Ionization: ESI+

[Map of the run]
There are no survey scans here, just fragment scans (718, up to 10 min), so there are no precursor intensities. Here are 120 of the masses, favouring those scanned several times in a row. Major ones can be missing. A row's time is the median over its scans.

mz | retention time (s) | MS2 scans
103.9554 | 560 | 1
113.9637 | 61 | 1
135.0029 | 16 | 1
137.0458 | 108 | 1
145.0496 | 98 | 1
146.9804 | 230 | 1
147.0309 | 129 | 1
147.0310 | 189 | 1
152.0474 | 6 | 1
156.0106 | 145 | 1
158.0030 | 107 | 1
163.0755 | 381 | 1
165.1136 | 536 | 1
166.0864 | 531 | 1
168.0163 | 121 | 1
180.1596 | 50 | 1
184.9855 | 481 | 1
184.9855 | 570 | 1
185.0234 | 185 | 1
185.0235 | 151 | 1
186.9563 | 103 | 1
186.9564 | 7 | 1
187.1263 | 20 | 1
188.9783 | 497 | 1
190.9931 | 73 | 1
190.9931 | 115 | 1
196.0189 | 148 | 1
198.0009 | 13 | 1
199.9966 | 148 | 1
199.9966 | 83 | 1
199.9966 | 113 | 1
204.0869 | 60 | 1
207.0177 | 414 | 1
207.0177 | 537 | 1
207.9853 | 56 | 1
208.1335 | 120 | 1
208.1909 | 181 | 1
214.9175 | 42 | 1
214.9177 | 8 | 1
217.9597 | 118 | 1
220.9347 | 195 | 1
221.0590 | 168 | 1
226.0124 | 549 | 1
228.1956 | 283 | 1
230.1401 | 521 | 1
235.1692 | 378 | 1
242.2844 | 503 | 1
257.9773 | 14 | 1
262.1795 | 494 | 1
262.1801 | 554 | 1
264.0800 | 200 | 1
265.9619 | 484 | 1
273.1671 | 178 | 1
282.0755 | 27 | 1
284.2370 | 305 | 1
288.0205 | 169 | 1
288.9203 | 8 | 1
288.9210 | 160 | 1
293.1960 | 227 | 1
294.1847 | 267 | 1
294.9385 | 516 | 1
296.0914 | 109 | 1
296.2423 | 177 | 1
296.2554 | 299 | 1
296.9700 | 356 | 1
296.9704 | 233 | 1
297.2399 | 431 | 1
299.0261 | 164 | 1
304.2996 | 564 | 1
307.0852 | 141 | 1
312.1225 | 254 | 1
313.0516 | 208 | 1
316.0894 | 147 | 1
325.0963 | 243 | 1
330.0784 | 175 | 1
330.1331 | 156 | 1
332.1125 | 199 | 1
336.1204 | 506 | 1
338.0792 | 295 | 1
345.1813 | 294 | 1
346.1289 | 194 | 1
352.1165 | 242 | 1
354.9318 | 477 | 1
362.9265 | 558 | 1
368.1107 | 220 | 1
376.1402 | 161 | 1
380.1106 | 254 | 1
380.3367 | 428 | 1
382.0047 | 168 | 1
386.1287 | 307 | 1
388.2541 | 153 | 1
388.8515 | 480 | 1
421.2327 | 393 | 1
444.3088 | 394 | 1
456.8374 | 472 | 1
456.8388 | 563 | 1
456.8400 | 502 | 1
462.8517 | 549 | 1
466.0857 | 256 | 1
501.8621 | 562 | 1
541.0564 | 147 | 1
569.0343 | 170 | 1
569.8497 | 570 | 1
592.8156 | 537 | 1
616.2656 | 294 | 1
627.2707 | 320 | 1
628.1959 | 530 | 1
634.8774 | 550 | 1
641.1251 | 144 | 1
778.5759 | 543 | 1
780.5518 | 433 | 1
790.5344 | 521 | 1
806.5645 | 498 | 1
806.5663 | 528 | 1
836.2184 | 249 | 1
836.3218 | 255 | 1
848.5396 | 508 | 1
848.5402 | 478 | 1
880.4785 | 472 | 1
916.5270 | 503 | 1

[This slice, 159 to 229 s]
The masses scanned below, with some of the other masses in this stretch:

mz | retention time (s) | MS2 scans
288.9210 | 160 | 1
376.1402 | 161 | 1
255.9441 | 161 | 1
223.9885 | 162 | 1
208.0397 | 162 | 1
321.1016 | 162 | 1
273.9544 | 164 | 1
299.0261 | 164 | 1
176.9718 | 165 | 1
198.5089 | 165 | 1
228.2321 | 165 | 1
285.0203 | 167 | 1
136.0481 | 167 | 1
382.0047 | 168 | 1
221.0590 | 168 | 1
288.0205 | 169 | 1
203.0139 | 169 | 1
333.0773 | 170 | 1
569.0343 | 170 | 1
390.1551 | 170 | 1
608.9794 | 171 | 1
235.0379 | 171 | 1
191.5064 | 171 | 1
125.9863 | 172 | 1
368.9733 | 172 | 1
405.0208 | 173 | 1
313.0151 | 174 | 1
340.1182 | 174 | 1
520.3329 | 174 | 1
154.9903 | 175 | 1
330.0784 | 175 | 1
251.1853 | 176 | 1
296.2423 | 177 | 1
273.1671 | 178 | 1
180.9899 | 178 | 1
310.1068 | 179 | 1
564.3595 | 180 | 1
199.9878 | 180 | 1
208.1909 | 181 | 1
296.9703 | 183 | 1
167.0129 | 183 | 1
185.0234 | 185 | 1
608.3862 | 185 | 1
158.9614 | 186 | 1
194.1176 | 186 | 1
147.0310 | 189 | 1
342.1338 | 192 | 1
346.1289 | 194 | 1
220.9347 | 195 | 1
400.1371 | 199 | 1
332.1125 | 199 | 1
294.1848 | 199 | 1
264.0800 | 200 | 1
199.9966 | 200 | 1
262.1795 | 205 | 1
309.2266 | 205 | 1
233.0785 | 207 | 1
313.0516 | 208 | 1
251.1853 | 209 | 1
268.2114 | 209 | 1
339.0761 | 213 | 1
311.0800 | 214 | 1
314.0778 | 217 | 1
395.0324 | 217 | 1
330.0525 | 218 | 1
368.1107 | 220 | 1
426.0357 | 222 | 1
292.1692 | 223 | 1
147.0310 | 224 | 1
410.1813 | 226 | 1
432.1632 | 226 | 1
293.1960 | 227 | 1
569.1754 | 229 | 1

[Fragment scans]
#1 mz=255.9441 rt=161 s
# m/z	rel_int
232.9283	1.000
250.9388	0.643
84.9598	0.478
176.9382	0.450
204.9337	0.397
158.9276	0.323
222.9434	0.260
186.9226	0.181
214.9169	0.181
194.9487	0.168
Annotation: Likely inorganic or metal-containing ion. Confidence 0.80.

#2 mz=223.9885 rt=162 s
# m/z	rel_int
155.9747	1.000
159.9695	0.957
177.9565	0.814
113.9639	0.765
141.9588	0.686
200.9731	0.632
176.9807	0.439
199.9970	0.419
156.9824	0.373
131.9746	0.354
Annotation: Likely inorganic or metal-containing ion. Confidence 0.80.

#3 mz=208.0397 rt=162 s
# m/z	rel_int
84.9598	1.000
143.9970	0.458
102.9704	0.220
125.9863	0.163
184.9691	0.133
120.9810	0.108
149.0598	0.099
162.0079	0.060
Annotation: Reads as calcium adduct ion (CaC7H10N3O2+). Confidence 0.80.

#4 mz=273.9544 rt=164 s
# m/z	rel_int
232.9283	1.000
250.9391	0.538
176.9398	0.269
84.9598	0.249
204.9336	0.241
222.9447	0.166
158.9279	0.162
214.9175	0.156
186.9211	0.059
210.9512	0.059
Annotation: Likely inorganic or metal-containing ion. Confidence 0.80.

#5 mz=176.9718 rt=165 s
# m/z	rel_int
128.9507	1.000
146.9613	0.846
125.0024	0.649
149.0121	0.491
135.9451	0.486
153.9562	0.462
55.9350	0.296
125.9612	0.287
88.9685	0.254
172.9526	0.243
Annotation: Likely inorganic or metal-containing ion. Confidence 0.80.

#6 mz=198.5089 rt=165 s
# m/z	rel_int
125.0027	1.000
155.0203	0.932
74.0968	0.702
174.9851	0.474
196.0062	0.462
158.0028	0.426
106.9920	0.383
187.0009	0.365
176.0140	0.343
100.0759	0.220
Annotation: No annotation.

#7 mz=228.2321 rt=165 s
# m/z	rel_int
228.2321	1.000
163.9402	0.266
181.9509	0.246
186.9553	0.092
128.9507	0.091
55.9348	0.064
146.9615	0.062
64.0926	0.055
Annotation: Likely inorganic or metal-containing ion. Confidence 0.80.

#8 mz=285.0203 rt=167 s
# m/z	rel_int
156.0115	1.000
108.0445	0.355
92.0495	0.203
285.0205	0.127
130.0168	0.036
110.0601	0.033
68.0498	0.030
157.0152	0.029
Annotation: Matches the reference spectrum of Sulfachloropyridazine. Formula C10H9ClN4O2S, ion [M+H]+, structure Nc1ccc(S(=O)(=O)Nc2ccc(Cl)nn2)cc1. Alternative with the same formula: Sulfaclozine (Nc1ccc(S(=O)(=O)Nc2cncc(Cl)n2)cc1). (Benzene and substituted derivatives).
Annotated peaks: 68.0498 = C4H6N+; 92.0495 = C6H6N+; 108.0445 = C6H6NO+; 110.0601 = C6H8NO+; 130.0168 = C4H5ClN3+; 156.0115 = C6H6NO2S+; 285.0205 = C10H10ClN4O2S+ (precursor)

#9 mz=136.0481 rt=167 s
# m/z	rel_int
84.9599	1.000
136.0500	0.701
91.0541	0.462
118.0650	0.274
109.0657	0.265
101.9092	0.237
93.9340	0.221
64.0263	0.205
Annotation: The ion is C4H7N3NaO+. Another ion of the same compound would help confirm this.

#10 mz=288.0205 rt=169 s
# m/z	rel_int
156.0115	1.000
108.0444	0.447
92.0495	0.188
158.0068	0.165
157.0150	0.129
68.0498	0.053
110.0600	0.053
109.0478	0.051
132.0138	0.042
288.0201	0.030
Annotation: Tentatively Cc1onc(NS(=O)(=O)c2ccc(N)cc2)c1Cl (C10H10ClN3O3S, [M+H]+). Confidence 0.67.
Annotated peaks: 68.0498 = C4H6N+; 92.0495 = C6H6N+; 108.0444 = C6H6NO+; 110.0600 = C6H8NO+; 156.0115 = C6H6NO2S+; 288.0201 = C10H11ClN3O3S+ (precursor)
Ranked candidates for C10H10ClN3O3S [M+H]+: Cc1onc(NS(=O)(=O)c2ccc(N)cc2)c1Cl (0.67); none of these (0.33)

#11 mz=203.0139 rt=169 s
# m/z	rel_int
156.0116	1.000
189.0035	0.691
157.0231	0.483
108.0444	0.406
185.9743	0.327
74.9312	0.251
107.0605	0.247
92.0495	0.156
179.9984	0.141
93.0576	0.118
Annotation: No confident match or formula.

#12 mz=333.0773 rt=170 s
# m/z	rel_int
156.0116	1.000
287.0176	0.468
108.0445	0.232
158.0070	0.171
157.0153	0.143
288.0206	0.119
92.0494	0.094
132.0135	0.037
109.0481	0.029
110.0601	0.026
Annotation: Unknown.

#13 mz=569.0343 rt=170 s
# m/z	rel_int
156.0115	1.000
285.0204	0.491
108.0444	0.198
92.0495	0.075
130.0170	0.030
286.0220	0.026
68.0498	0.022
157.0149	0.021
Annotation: Appears at about the same time as scan 8, and together they fit one molecule, C10H9ClN4O2S, as [M+H]+ there and [2M+H]+ here. The ion is then C20H19Cl2N8O4S2+.
Annotated peaks: 92.0495 = C6H6N+; 108.0444 = C6H6NO+

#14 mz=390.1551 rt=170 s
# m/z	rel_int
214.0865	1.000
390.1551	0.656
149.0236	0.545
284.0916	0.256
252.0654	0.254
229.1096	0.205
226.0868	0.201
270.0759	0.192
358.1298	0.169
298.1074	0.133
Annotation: C20H24NO7+; most likely C20H23NO7 as [M+H]+. No structure assigned. Confidence 0.73.
Annotated peaks: 149.0236 = C8H5O3+; 214.0865 = C13H12NO2+; 226.0868 = C14H12NO2+; 229.1096 = C14H15NO2+•; 270.0759 = C15H12NO4+; 284.0916 = C16H14NO4+; 298.1074 = C17H16NO4+ (C3H8O3 lost); 358.1298 = C19H20NO6+ (CH4O lost); 390.1551 = C20H24NO7+ (precursor)

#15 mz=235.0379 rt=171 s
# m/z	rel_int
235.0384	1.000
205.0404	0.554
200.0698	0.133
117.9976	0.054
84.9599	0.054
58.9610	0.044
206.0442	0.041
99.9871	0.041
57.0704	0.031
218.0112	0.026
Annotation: Best ion formula, uncertain: C10H8ClN4O+. This spectrum alone may not be enough to confirm it.

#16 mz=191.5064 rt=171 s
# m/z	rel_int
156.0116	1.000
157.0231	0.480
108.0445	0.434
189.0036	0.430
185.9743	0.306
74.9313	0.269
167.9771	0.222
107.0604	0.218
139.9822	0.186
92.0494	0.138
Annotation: No confident match or formula.

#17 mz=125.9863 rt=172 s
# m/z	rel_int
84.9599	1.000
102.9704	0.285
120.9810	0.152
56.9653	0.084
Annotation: Reads as calcium adduct ion (CaC3H4NO2+). Confidence 0.65.

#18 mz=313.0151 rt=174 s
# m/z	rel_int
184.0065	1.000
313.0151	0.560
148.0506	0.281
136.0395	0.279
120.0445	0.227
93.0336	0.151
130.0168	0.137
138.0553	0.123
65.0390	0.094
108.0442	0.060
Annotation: C11H10ClN4O3S+; most likely C11H9ClN4O3S as [M+H]+. No structure assigned. Confidence 1.00. Class: Benzene and substituted derivatives.
Annotated peaks: 65.0390 = C5H5+; 93.0336 = C6H5O+; 108.0442 = C6H6NO+; 120.0445 = C7H6NO+; 130.0168 = C4H5ClN3+; 136.0395 = C7H6NO2+; 138.0553 = C7H8NO2+; 148.0506 = C7H6N3O+; 184.0065 = C7H6NO3S+; 313.0151 = C11H10ClN4O3S+ (precursor)
Ranked candidates for C11H9ClN4O3S [M+H]+: N-[4-[(6-chloropyridazin-3-yl)sulfamoyl]phenyl]formamide, O=CNc1ccc(S(=O)(=O)Nc2ccc(Cl)nn2)cc1 (in silico) (0.23); none of these (0.77)

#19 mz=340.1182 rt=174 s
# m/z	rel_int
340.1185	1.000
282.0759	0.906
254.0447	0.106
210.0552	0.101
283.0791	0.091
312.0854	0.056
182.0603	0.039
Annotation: Best ion formula, uncertain: C19H18NO5+. Confidence 0.73.
Annotated peaks: 182.0603 = C12H8NO+; 210.0552 = C13H8NO2+; 254.0447 = C14H8NO4+ (C5H10O lost); 282.0759 = C16H12NO4+ (C3H6O lost); 340.1185 = C19H18NO5+ (precursor)

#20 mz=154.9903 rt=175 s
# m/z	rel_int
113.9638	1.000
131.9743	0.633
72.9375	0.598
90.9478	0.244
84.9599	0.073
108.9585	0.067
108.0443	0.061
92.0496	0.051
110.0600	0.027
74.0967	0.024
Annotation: Likely inorganic or metal-containing ion. Confidence 0.80.

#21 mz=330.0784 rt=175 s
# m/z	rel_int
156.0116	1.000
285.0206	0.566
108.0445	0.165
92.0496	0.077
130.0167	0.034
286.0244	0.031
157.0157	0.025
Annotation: Neutral losses: C2H7N to 285.0206. Formula candidates: C9H20N3O6S2+, score 0.32; C17H16NO4S+, score 0.17.

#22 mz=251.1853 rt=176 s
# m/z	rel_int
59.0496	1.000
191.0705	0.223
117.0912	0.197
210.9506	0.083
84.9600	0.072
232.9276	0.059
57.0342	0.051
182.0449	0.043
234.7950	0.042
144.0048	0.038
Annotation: Tentatively Tetrapropylene glycol, CC(O)COC(C)COC(C)COC(C)CO (C12H26O5, [M+H]+). Confidence 0.62. Class: Organooxygen compounds.
Annotated peaks: 57.0342 = C3H5O+; 59.0496 = C3H7O+; 117.0912 = C6H13O2+
Ranked candidates for C12H26O5 [M+H]+: Tetrapropylene glycol, CC(O)COC(C)COC(C)COC(C)CO (0.62); CC(O)COC(C)COCC(C)OCC(C)O (0.05); none of these (0.33)

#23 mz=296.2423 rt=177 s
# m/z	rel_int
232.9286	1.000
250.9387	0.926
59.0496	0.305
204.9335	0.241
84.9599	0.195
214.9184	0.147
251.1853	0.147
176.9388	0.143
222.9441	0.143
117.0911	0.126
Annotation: Likely inorganic or metal-containing ion. Confidence 0.80.

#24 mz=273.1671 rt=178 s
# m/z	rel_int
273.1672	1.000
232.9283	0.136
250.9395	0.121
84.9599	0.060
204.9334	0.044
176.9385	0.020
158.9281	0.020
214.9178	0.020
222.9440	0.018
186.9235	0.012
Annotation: Comes out with scan 22, and together they fit one molecule, C12H26O5, as [M+H]+ there and [M+Na]+ here. The ion is then C12H26NaO5+.

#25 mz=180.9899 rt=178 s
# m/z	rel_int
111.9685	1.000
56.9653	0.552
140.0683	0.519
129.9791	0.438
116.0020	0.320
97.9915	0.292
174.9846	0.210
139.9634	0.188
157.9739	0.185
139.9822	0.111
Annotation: Likely inorganic or metal-containing ion. Confidence 0.80.

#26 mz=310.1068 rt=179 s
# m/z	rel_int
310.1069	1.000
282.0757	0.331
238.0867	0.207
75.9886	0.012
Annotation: C18H16NO4+; most likely C18H15NO4 as [M+H]+. No structure assigned. Confidence 0.88.
Annotated peaks: 238.0867 = C15H12NO2+ (C3H4O2 lost); 282.0757 = C16H12NO4+ (C2H4 lost); 310.1069 = C18H16NO4+ (precursor)
Ranked candidates for C18H15NO4 [M+H]+: ethyl 4-(1,3-dioxo-4H-isoquinolin-2-yl)benzoate, CCOC(=O)c1ccc(N2C(=O)Cc3ccccc3C2=O)cc1 (0.47); ethyl 2-(4-hydroxyphenyl)-4-oxoquinoline-1-carboxylate, CCOC(=O)n1c(-c2ccc(O)cc2)cc(=O)c2ccccc21 (0.04); none of these (0.49)

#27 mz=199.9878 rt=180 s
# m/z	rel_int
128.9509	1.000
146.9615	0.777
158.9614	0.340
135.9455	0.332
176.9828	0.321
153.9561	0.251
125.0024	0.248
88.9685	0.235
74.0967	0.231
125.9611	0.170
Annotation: Likely inorganic or metal-containing ion. Confidence 0.80.

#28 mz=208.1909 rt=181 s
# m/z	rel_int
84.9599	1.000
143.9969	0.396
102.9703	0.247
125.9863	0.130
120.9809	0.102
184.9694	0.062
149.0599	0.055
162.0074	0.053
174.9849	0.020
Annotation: Best ion formula, uncertain: C10H26NO3+. This spectrum alone may not be enough to confirm it. Some main peaks are unassigned, so the spectrum may be mixed.

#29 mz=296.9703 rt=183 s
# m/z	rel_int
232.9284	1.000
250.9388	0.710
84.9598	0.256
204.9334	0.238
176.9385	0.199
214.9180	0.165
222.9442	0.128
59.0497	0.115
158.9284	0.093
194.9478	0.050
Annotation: Likely inorganic or metal-containing ion. Confidence 0.80.

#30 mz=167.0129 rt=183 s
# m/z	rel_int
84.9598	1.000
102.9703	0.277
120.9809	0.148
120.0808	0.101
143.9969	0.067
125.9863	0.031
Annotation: Reads as calcium adduct ion (CaC5H7N2O2+). Confidence 0.86.

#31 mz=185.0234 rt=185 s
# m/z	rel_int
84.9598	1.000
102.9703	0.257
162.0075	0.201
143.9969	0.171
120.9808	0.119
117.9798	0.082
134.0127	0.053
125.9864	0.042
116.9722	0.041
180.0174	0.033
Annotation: Reads as calcium adduct ion (CaC5H9N2O3+). Confidence 0.93.

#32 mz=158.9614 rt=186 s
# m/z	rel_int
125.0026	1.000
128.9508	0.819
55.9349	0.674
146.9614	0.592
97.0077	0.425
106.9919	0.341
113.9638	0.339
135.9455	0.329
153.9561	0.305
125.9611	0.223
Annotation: Likely salt cluster ion. Confidence 0.80.

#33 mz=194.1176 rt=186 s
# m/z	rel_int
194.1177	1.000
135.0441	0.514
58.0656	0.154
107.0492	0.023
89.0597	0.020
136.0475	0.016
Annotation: Tentatively (4-carboxyphenyl)methyl-trimethylazanium, C[N+](C)(C)Cc1ccc(C(=O)O)cc1 (C11H16NO2, [M]+). Confidence 0.58.
Annotated peaks: 58.0656 = C3H8N+; 107.0492 = C7H7O+ (C4H9NO lost); 135.0441 = C8H7O2+ (C3H9N lost); 194.1177 = C11H16NO2+ (precursor)
Ranked candidates for C11H16NO2 [M]+: (4-carboxyphenyl)methyl-trimethylazanium, C[N+](C)(C)Cc1ccc(C(=O)O)cc1 (0.58); (3-carboxyphenyl)methyl-trimethylazanium, C[N+](C)(C)Cc1cccc(C(=O)O)c1 (0.06); none of these (0.36)

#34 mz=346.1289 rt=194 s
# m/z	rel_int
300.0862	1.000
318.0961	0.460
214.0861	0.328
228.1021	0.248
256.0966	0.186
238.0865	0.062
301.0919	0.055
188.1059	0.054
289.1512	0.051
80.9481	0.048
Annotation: Best ion formula, uncertain: C18H20NO6+. Another ion of the same compound would help confirm this. Confidence 0.70.
Annotated peaks: 214.0861 = C13H12NO2+; 228.1021 = C14H14NO2+; 238.0865 = C15H12NO2+; 256.0966 = C15H14NO3+ (C3H6O3 lost); 300.0862 = C16H14NO5+ (C2H6O lost); 318.0961 = C16H16NO6+ (C2H4 lost)

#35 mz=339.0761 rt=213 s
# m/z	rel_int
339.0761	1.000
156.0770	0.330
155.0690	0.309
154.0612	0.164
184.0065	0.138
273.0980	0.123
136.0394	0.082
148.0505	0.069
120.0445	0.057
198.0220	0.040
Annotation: C13H15N4O5S+; most likely C13H14N4O5S as [M+H]+. No structure assigned. Confidence 1.00. Class: Benzene and substituted derivatives.
Annotated peaks: 120.0445 = C7H6NO+; 136.0394 = C7H6NO2+; 148.0505 = C7H6N3O+; 154.0612 = C6H8N3O2+; 155.0690 = C6H9N3O2+•; 156.0770 = C6H10N3O2+; 184.0065 = C7H6NO3S+; 198.0220 = C8H8NO3S+; 273.0980 = C13H13N4O3+ (H2O2S lost); 339.0761 = C13H15N4O5S+ (precursor)
Ranked candidates for C13H14N4O5S [M+H]+: COc1cc(NS(=O)(=O)c2ccc(NC=O)cc2)nc(OC)n1 (0.49); COc1cc(OC)nc(NS(=O)(=O)c2ccc(NC=O)cc2)n1 (in silico) (0.06); none of these (0.45)

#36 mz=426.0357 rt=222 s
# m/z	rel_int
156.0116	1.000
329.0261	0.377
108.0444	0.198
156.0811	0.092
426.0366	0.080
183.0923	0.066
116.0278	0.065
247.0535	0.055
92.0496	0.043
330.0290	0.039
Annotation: C15H16N5O4S3+; most likely C15H15N5O4S3 as [M+H]+. No structure assigned. Confidence 1.00. Class: Benzene and substituted derivatives.
Annotated peaks: 92.0496 = C6H6N+; 108.0444 = C6H6NO+; 116.0278 = C3H6N3S+; 156.0116 = C6H6NO2S+; 156.0811 = C11H10N+; 183.0923 = C12H11N2+; 247.0535 = C12H11N2O2S+; 329.0261 = C10H11N5O4S2+•; 426.0366 = C15H16N5O4S3+ (precursor)
Ranked candidates for C15H15N5O4S3 [M+H]+: Cc1nnc(NS(=O)(=O)c2ccc(NS(=O)(=O)c3ccc(N)cc3)cc2)s1 (in silico) (0.22); none of these (0.78)

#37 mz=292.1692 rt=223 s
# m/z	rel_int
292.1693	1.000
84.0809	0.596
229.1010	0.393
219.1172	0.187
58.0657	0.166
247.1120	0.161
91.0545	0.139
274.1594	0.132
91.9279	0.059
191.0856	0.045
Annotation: C20H22NO+; most likely C20H21NO as [M+H]+. No structure assigned. Confidence 0.90. Class: Dibenzocycloheptenes.
Annotated peaks: 58.0657 = C3H8N+; 84.0809 = C5H10N+; 91.0545 = C7H7+; 191.0856 = C15H11+; 219.1172 = C17H15+ (C3H7NO lost); 229.1010 = C18H13+; 247.1120 = C18H15O+ (C2H7N lost); 274.1594 = C20H20N+ (H2O lost); 292.1693 = C20H22NO+ (precursor)
Ranked candidates for C20H21NO [M+H]+: CN(C)CCC=C1c2ccccc2C2OC2c2ccccc21 (0.24); CN(C)CCC=C1c2ccccc2CC(=O)c2ccccc21 (in silico) (0.14); none of these (0.62)

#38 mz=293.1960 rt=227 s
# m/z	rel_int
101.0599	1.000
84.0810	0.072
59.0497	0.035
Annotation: The ion is C14H29O6+. Confidence 0.99.
Annotated peaks: 101.0599 = C5H9O2+

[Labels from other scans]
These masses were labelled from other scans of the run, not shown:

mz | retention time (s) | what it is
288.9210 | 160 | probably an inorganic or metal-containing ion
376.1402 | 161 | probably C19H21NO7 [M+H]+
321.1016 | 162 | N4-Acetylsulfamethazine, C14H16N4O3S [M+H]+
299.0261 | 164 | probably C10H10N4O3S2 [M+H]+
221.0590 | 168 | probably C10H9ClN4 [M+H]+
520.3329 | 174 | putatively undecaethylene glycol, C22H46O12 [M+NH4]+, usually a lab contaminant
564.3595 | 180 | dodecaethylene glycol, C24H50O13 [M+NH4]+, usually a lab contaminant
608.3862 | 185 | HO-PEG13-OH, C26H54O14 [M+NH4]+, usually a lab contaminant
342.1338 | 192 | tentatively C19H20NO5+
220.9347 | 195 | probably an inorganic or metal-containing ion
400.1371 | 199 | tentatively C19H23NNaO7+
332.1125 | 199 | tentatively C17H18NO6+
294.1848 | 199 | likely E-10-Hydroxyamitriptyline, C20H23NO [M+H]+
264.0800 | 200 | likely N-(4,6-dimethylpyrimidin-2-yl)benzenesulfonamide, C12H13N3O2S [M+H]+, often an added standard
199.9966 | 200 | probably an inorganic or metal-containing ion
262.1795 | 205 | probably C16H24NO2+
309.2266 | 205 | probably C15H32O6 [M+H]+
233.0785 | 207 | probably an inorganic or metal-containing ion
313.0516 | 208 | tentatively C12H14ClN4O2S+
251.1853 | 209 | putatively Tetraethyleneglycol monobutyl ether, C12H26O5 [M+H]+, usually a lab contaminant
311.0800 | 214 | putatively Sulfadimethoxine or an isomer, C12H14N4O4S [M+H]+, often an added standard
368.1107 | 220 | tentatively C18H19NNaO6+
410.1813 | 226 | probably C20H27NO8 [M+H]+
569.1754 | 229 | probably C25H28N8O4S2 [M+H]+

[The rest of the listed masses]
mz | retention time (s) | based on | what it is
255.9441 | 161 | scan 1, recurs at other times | probably an inorganic or metal-containing ion (perhaps background, or a peak's tail)
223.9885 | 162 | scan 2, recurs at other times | probably an inorganic or metal-containing ion (perhaps background, or a peak's tail)
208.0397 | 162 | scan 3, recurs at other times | probably a calcium adduct ion (perhaps background, or a peak's tail)
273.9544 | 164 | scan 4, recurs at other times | probably an inorganic or metal-containing ion (perhaps background, or a peak's tail)
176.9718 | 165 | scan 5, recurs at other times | probably an inorganic or metal-containing ion (perhaps background, or a peak's tail)
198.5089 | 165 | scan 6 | unassigned
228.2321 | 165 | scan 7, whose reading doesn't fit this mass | unassigned
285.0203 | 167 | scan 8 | putatively Sulfachloropyridazine or an isomer, C10H9ClN4O2S [M+H]+, often an added standard
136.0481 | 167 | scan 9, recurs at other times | probably C4H7N3NaO+ (perhaps background, or a peak's tail)
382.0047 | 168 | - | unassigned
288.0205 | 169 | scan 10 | tentatively Cc1onc(NS(=O)(=O)c2ccc(N)cc2)c1Cl, C10H10ClN3O3S [M+H]+, often an added standard
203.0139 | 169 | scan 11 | unassigned
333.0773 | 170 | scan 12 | unassigned
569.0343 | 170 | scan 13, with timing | probably [2M+H]+ of the molecule that gives 285.0203 (putatively Sulfachloropyridazine or an isomer), often an added standard
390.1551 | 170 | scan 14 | probably C20H23NO7 [M+H]+
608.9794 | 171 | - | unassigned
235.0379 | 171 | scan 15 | tentatively C10H8ClN4O+
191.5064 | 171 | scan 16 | unassigned
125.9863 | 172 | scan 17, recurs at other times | probably a calcium adduct ion (perhaps background, or a peak's tail)
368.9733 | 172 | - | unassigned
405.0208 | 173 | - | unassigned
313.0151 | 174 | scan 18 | probably C11H9ClN4O3S [M+H]+
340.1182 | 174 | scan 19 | tentatively C19H18NO5+
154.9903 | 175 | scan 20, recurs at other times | probably an inorganic or metal-containing ion (perhaps background, or a peak's tail)
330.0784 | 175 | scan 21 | unassigned
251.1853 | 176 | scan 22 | tentatively Tetrapropylene glycol, C12H26O5 [M+H]+, usually a lab contaminant
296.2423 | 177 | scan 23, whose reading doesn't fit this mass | unassigned
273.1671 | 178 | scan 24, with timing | probably [M+Na]+ of the molecule that gives 251.1853 (tentatively Tetrapropylene glycol), usually a lab contaminant
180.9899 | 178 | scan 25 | probably an inorganic or metal-containing ion
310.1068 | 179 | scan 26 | probably C18H15NO4 [M+H]+
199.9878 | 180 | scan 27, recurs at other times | probably an inorganic or metal-containing ion (perhaps background, or a peak's tail)
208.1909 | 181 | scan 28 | tentatively C10H26NO3+ (the spectrum may be mixed)
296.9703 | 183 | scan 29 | probably an inorganic or metal-containing ion
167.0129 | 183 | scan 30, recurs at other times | probably a calcium adduct ion (perhaps background, or a peak's tail)
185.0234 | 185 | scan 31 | probably a calcium adduct ion
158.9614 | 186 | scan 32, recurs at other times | probably a salt cluster ion (perhaps background, or a peak's tail)
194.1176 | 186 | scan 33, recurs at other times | tentatively (4-carboxyphenyl)methyl-trimethylazanium, C11H16NO2 [M]+, usually a lab contaminant (perhaps background, or a peak's tail)
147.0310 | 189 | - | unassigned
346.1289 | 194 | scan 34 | tentatively C18H20NO6+
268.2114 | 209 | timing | probably [M+NH4]+ of the molecule that gives 251.1853 (putatively Tetraethyleneglycol monobutyl ether), usually a lab contaminant
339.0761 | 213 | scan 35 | probably C13H14N4O5S [M+H]+
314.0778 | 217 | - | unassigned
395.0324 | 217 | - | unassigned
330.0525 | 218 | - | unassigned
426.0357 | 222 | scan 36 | probably C15H15N5O4S3 [M+H]+
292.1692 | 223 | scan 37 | probably C20H21NO [M+H]+
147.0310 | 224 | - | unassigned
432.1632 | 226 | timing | probably [M+Na]+ of the molecule that gives 410.1813 (C20H27NO8)
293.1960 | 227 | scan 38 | C14H29O6+

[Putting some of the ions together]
- At 167 s, 2 masses probably come from one molecule, putatively Sulfachloropyridazine or an isomer (C10H9ClN4O2S), often an added standard: 285.0203 [M+H]+ and 569.0343 [2M+H]+.
- At 176 s, 2 masses probably come from one molecule, tentatively Tetrapropylene glycol (C12H26O5), usually a lab contaminant: 251.1853 [M+H]+ and 273.1671 [M+Na]+.
- At 209 s, 2 masses probably come from one molecule, putatively Tetraethyleneglycol monobutyl ether (C12H26O5), usually a lab contaminant: 251.1853 [M+H]+ and 268.2114 [M+NH4]+.
- At 226 s, 2 masses probably come from one molecule, C20H27NO8: 410.1813 [M+H]+ and 432.1632 [M+Na]+.